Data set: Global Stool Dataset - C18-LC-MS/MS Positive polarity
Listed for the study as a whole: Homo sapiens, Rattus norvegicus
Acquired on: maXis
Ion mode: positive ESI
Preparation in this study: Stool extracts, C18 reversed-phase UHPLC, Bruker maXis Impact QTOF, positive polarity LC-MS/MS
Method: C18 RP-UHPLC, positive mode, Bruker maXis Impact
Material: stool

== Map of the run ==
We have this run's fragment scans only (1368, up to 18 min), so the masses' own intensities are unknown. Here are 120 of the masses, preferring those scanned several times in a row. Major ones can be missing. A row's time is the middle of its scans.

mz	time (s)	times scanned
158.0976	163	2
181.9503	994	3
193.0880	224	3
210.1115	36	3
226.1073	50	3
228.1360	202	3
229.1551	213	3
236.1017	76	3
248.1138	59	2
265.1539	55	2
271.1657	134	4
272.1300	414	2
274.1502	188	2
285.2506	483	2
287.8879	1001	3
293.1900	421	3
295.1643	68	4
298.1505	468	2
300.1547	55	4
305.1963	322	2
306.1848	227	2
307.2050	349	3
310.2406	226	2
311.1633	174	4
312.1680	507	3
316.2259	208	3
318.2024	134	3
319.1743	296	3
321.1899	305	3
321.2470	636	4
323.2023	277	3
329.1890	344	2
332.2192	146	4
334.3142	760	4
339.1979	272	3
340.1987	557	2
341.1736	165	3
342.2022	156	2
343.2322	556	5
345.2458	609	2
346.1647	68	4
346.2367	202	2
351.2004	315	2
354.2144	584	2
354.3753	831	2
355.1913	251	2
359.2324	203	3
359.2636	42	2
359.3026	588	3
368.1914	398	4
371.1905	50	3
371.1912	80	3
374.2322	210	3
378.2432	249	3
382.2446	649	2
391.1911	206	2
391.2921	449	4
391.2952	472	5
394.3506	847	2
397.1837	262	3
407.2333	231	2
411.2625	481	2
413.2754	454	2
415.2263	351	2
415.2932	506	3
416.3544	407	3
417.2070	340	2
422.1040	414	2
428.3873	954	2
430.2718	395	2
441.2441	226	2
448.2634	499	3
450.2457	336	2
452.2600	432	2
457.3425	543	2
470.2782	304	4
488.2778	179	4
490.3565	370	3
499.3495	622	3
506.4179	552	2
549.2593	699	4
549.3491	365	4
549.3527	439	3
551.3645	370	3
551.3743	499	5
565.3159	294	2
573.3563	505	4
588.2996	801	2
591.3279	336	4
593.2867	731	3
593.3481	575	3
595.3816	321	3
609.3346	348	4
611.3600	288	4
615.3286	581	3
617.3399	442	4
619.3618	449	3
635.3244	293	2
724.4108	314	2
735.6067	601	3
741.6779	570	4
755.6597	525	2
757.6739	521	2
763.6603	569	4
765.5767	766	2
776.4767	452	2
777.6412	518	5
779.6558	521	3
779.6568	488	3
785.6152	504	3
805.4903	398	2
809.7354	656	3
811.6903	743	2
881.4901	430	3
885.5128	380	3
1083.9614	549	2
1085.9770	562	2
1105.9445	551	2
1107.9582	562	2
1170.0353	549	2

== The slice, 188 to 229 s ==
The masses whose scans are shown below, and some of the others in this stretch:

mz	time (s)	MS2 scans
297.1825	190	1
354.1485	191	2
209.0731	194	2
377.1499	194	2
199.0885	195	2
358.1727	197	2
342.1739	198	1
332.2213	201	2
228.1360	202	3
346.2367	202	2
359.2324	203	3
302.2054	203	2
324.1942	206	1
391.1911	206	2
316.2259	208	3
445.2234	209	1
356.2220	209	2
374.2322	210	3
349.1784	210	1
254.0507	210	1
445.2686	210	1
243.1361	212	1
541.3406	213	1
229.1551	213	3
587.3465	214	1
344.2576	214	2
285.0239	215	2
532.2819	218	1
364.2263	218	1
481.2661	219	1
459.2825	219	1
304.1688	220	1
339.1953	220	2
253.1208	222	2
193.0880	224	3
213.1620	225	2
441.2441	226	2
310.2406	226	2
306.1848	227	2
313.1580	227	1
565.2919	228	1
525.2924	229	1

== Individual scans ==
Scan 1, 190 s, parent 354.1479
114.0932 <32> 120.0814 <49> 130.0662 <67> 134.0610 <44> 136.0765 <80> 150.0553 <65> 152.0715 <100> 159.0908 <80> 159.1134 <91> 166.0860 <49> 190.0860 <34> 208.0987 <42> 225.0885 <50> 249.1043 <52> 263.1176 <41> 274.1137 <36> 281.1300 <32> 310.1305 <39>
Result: By mass alone: 152.0715 C8H10NO2+, 136.0765 C8H10NO+, 120.0814 C8H10N+. Possible markers: 136.0765 (tyrosine immonium), 120.0814 (phenylalanine immonium). Candidate ion formulas, none certain: C16H24N3O4S+, score 0.17. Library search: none.

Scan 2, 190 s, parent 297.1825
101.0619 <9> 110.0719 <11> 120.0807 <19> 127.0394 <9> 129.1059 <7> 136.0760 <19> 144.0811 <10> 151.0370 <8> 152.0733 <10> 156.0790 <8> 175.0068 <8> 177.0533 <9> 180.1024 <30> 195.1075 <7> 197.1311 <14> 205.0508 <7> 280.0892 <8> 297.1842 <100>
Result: By mass alone: 120.0807 C8H10N+. Possible markers: 120.0807 (phenylalanine immonium). Candidate ion formulas, none certain: C15H25N2O4+, score 0.11. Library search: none.

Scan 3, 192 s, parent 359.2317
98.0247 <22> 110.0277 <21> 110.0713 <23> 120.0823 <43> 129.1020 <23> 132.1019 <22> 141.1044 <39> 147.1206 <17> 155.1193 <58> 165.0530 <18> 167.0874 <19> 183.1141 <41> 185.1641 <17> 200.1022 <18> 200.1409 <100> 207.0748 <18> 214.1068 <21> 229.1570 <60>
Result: By mass alone: 98.0247 C4H4NO2+. No confident formula. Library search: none.

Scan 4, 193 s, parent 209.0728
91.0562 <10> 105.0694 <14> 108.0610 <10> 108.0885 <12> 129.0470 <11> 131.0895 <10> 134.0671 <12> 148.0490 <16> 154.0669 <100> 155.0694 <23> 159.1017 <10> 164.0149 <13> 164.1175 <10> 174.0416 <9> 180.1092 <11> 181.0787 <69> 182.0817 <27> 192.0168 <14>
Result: Neutral losses: CO to 181.0787, C2H7N to 164.0149. By mass alone: 105.0694 C8H9+. No confident formula. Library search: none.

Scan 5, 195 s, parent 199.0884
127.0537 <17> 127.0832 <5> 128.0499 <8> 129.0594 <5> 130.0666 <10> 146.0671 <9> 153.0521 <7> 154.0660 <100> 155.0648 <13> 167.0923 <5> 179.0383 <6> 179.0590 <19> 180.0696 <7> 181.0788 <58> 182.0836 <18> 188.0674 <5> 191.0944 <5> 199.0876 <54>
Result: Neutral losses: H2O to 181.0788, CH3NO to 154.0660. By mass alone: 128.0499 C9H6N+. No confident formula. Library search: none.

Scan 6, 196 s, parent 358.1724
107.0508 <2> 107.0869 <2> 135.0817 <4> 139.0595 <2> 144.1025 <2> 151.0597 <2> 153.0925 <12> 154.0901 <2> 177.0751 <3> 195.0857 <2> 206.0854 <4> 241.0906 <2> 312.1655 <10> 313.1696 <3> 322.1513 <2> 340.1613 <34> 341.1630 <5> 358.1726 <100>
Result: Neutral losses: H2O to 340.1613, CH2O2 to 312.1655. By mass alone: 144.1025 C7H14NO2+. No confident formula. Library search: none.

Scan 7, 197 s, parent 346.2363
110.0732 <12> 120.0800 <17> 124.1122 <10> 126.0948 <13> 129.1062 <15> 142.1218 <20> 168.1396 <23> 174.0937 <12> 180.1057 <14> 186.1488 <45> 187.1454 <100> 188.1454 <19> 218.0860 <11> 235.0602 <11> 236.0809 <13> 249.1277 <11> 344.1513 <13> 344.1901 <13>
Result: Ion formula probably C21H32NO3+. A better scan would help confirm this. Some main peaks are unassigned, so the spectrum may be mixed.

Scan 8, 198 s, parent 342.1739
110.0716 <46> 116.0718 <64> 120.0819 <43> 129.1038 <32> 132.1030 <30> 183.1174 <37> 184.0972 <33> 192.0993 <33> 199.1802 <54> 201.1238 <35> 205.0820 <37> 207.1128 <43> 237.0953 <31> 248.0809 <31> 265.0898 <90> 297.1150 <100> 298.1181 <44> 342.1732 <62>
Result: Neutral losses: C2H7N to 297.1150. No confident formula. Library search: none.

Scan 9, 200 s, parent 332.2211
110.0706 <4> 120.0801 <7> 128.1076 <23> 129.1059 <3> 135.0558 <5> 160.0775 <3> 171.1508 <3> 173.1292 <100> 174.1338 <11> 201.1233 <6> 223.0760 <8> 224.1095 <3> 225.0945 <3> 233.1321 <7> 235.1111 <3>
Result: Ion formula probably C20H30NO3+. Some main peaks are unassigned, so the spectrum may be mixed.

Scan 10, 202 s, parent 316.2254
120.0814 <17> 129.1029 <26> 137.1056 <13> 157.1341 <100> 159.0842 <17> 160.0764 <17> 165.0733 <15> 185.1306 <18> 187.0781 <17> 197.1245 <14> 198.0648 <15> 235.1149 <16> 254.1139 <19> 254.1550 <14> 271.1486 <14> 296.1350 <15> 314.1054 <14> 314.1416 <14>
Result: Ion formula probably C15H30N3O4+. A better scan would help confirm this. Some main peaks are unassigned, so the spectrum may be mixed.

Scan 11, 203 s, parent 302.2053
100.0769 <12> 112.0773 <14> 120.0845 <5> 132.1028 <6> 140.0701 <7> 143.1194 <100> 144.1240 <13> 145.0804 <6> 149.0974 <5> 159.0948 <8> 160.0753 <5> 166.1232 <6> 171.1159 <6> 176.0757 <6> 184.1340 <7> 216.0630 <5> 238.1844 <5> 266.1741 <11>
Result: By mass alone: 132.1028 C6H14NO2+. No confident formula. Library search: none.

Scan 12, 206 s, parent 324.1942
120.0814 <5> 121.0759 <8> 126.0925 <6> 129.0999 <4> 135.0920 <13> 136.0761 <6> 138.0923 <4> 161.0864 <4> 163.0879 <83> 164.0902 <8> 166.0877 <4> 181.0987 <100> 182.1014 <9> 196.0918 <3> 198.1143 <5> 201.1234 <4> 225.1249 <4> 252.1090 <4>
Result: Ion formula probably C21H26NO2+. A better scan would help confirm this. Some main peaks are unassigned, so the spectrum may be mixed.

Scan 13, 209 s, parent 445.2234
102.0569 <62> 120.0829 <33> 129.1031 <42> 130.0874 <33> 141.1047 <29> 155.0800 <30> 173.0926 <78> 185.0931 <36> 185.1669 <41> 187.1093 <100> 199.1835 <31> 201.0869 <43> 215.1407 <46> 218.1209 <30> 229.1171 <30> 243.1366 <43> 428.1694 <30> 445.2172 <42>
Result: By mass alone: 129.1031 C6H13N2O+. No confident formula. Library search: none.

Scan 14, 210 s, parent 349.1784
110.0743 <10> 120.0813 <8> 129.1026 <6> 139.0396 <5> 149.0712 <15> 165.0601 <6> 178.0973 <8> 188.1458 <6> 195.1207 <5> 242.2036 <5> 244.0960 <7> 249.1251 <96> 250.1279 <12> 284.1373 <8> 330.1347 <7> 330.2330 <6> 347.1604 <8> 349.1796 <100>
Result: By mass alone: 120.0813 C8H10N+. No confident formula. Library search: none.

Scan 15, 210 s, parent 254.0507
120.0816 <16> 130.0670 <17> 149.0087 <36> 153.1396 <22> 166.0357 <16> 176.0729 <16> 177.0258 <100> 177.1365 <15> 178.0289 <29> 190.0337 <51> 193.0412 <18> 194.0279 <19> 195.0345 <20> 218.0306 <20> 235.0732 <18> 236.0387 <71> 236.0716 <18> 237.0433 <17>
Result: Neutral losses: H2O to 236.0387, 2 H2O to 218.0306, C2H4O2 to 194.0279, CH2O2 + H2O to 190.0337. By mass alone: 120.0816 C8H10N+. Possible markers: 120.0816 (phenylalanine immonium). Candidate ion formulas, none certain: C8H16NO4S2+, score 0.19. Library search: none.

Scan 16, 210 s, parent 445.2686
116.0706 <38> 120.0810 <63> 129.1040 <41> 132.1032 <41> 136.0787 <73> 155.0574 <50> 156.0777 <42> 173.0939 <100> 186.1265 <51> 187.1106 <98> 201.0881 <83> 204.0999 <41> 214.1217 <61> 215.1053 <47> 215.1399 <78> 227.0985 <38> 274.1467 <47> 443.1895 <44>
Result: Ion formula probably C20H37N4O7+. A better scan would help confirm this. (p = 0.71).
Peaks:
- 227.0985 C5H15N4O6+
- 215.1399 C10H19N2O3+
- 215.1053 C14H15O2+
- 214.1217 C14H16NO+
- 201.0881 C8H13N2O4+
- 187.1106 C13H15O+
- 186.1265 C13H16N+
- 120.0810 C8H10N+
- 116.0706 C5H10NO2+
Candidates for C20H36N4O7 [M+H]+, with the chance of each:
- CC(C)CC(NC(=O)C(NC(=O)C(N)CC(=O)O)C(C)C)C(=O)NC(C(=O)O)C(C)C (in silico) 0.10
- CCC(C)C(NC(=O)C(NC(=O)C(N)CC(=O)O)C(C)C)C(=O)NC(C(=O)O)C(C)C (in silico) 0.03
- something else 0.87

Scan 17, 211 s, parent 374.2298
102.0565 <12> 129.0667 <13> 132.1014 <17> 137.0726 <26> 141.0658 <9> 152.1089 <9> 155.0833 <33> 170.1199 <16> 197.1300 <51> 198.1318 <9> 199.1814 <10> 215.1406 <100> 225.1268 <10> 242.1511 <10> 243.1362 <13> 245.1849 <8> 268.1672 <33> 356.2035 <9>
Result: Ion formula probably C17H32N3O6+. A better scan would help confirm this.

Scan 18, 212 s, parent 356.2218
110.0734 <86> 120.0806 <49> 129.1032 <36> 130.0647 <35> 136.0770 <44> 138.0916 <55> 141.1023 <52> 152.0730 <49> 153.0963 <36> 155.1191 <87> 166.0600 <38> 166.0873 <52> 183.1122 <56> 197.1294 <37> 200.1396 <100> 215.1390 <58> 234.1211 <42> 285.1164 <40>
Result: Ion formula probably C22H30NO3+. Some main peaks are unassigned, so the spectrum may be mixed.

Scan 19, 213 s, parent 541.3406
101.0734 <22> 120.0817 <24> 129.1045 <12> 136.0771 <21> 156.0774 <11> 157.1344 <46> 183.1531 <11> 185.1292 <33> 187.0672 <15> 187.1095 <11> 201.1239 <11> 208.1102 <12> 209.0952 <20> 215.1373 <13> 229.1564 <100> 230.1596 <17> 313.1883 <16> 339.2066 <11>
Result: Ion formula probably C26H46N5O7+. The selected precursor is its M+1 isotope peak. (p = 0.54)

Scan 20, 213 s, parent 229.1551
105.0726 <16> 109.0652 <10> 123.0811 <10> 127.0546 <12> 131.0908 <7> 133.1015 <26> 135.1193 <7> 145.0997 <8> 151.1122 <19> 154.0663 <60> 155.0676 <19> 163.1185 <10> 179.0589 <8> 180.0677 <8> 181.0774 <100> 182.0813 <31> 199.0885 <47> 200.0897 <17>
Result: By mass alone: 151.1122 C10H15O+, 133.1015 C10H13+, 123.0811 C8H11O+. No confident formula. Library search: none.

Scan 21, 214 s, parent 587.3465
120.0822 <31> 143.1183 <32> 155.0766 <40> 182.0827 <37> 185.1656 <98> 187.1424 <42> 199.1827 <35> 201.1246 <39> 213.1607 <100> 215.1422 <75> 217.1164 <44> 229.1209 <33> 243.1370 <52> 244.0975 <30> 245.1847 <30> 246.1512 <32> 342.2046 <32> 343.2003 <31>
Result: By mass alone: 143.1183 C7H15N2O+. No confident formula. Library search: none.

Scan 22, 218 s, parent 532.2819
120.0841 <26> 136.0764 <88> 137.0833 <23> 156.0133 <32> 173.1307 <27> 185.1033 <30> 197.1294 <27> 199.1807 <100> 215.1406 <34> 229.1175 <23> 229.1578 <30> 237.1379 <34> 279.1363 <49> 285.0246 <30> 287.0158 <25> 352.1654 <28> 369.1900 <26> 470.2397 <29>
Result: By mass alone: 136.0764 C8H10NO+. Possible markers: 136.0764 (tyrosine immonium). No confident formula. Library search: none.

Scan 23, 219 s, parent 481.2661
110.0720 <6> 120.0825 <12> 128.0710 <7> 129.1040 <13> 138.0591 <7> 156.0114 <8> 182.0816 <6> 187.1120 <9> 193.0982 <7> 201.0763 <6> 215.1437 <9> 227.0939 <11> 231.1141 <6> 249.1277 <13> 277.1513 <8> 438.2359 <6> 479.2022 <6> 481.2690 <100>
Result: Ion formula probably C26H38N2NaO5+. Another ion of the same compound would help confirm this. (p = 0.68).
Peaks:
- 481.2690 C26H38N2NaO5+ precursor
- 277.1513 C13H22N2NaO3+
- 249.1277 C18H17O+
- 215.1437 C15H19O+
- 201.0763 C9H13O5+
- 187.1120 C13H15O+
- 182.0816 C9H12NO3+
- 128.0710 C6H10NO2+

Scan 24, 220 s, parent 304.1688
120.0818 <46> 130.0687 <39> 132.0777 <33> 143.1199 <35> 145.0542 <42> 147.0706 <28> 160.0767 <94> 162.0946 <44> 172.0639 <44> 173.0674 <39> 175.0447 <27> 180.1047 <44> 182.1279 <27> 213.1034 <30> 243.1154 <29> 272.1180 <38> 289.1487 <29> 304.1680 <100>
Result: By mass alone: 120.0818 C8H10N+. Possible markers: 120.0818 (phenylalanine immonium). No confident formula. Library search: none.

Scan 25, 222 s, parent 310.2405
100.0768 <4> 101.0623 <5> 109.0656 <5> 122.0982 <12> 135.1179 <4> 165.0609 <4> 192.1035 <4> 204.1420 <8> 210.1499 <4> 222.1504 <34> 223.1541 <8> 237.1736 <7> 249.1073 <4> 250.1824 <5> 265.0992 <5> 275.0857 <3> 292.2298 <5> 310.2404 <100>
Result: Neutral losses: H2O to 292.2298. By mass alone: 109.0656 C7H9O+, 100.0768 C5H10NO+. No confident formula. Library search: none.

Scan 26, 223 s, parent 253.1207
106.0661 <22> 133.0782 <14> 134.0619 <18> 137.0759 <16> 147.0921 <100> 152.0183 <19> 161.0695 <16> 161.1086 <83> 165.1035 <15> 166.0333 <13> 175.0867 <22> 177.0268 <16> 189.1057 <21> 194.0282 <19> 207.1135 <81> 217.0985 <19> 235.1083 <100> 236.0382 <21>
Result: Neutral losses: H2O to 235.1083, 2 H2O to 217.0985, CH2O2 to 207.1135, CH2O2 + H2O to 189.1057. Candidate ion formulas, none certain: C10H22O5P+, score 0.64. If right, neutral C10H21O5P, [M+H]+. Under C10H22O5P+: assigned ions: 235.1083 C10H20O4P+, 217.0985 C10H18O3P+, 207.1135 C9H20O3P+. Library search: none.

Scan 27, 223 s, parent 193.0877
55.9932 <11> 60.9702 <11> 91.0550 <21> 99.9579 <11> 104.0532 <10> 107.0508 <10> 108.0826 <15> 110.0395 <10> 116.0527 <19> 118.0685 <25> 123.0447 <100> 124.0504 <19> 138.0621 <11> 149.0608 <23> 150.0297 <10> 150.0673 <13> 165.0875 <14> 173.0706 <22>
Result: By mass alone: 123.0447 C7H7O2+, 91.0550 C7H7+. Possible markers: 91.0550 (benzyl or tropylium). No confident formula. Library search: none.

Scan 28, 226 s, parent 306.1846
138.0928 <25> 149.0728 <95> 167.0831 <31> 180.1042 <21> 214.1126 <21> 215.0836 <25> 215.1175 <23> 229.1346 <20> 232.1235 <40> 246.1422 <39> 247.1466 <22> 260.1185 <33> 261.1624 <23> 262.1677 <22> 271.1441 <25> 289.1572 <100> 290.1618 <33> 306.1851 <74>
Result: Neutral losses: NH3 to 289.1572, CH3NO to 261.1624. Candidate ion formulas, none certain: C13H28N3O3S+, score 0.38. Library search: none.

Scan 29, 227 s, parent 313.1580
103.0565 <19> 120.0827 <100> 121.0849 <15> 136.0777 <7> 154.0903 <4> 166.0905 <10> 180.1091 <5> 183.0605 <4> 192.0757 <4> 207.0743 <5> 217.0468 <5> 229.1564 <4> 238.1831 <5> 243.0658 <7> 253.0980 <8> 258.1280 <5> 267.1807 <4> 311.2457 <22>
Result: Candidate ion formulas, none certain: C15H25N2O3S+, score 0.18. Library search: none.

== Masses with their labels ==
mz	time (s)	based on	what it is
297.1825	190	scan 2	no label
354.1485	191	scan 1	no label
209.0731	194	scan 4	no label
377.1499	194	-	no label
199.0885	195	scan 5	no label
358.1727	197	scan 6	no label
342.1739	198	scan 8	no label
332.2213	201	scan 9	tentatively C20H30NO3+ (the spectrum may be mixed)
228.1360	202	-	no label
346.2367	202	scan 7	tentatively C21H32NO3+ (the spectrum may be mixed)
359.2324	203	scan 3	no label
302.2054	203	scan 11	no label
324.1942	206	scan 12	tentatively C21H26NO2+ (the spectrum may be mixed)
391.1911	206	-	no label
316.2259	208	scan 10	tentatively C15H30N3O4+ (the spectrum may be mixed)
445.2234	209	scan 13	no label
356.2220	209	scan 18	tentatively C22H30NO3+ (the spectrum may be mixed)
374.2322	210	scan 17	tentatively C17H32N3O6+
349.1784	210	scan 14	no label
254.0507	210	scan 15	no label
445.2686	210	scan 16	tentatively C20H37N4O7+
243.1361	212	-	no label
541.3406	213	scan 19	perhaps an isotope peak of C26H46N5O7+
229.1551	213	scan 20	no label
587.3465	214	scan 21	no label
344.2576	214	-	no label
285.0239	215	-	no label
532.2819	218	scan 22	no label
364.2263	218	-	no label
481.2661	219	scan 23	tentatively C26H38N2NaO5+
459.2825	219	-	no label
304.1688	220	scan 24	no label
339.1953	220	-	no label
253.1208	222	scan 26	no label
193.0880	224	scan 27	no label
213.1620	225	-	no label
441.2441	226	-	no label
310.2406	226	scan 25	no label
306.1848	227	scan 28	no label
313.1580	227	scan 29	no label
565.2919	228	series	likely an ethoxylated polymer, in a series 44.026 Da apart in neutral mass
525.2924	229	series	likely an ethoxylated polymer, in a series 44.026 Da apart in neutral mass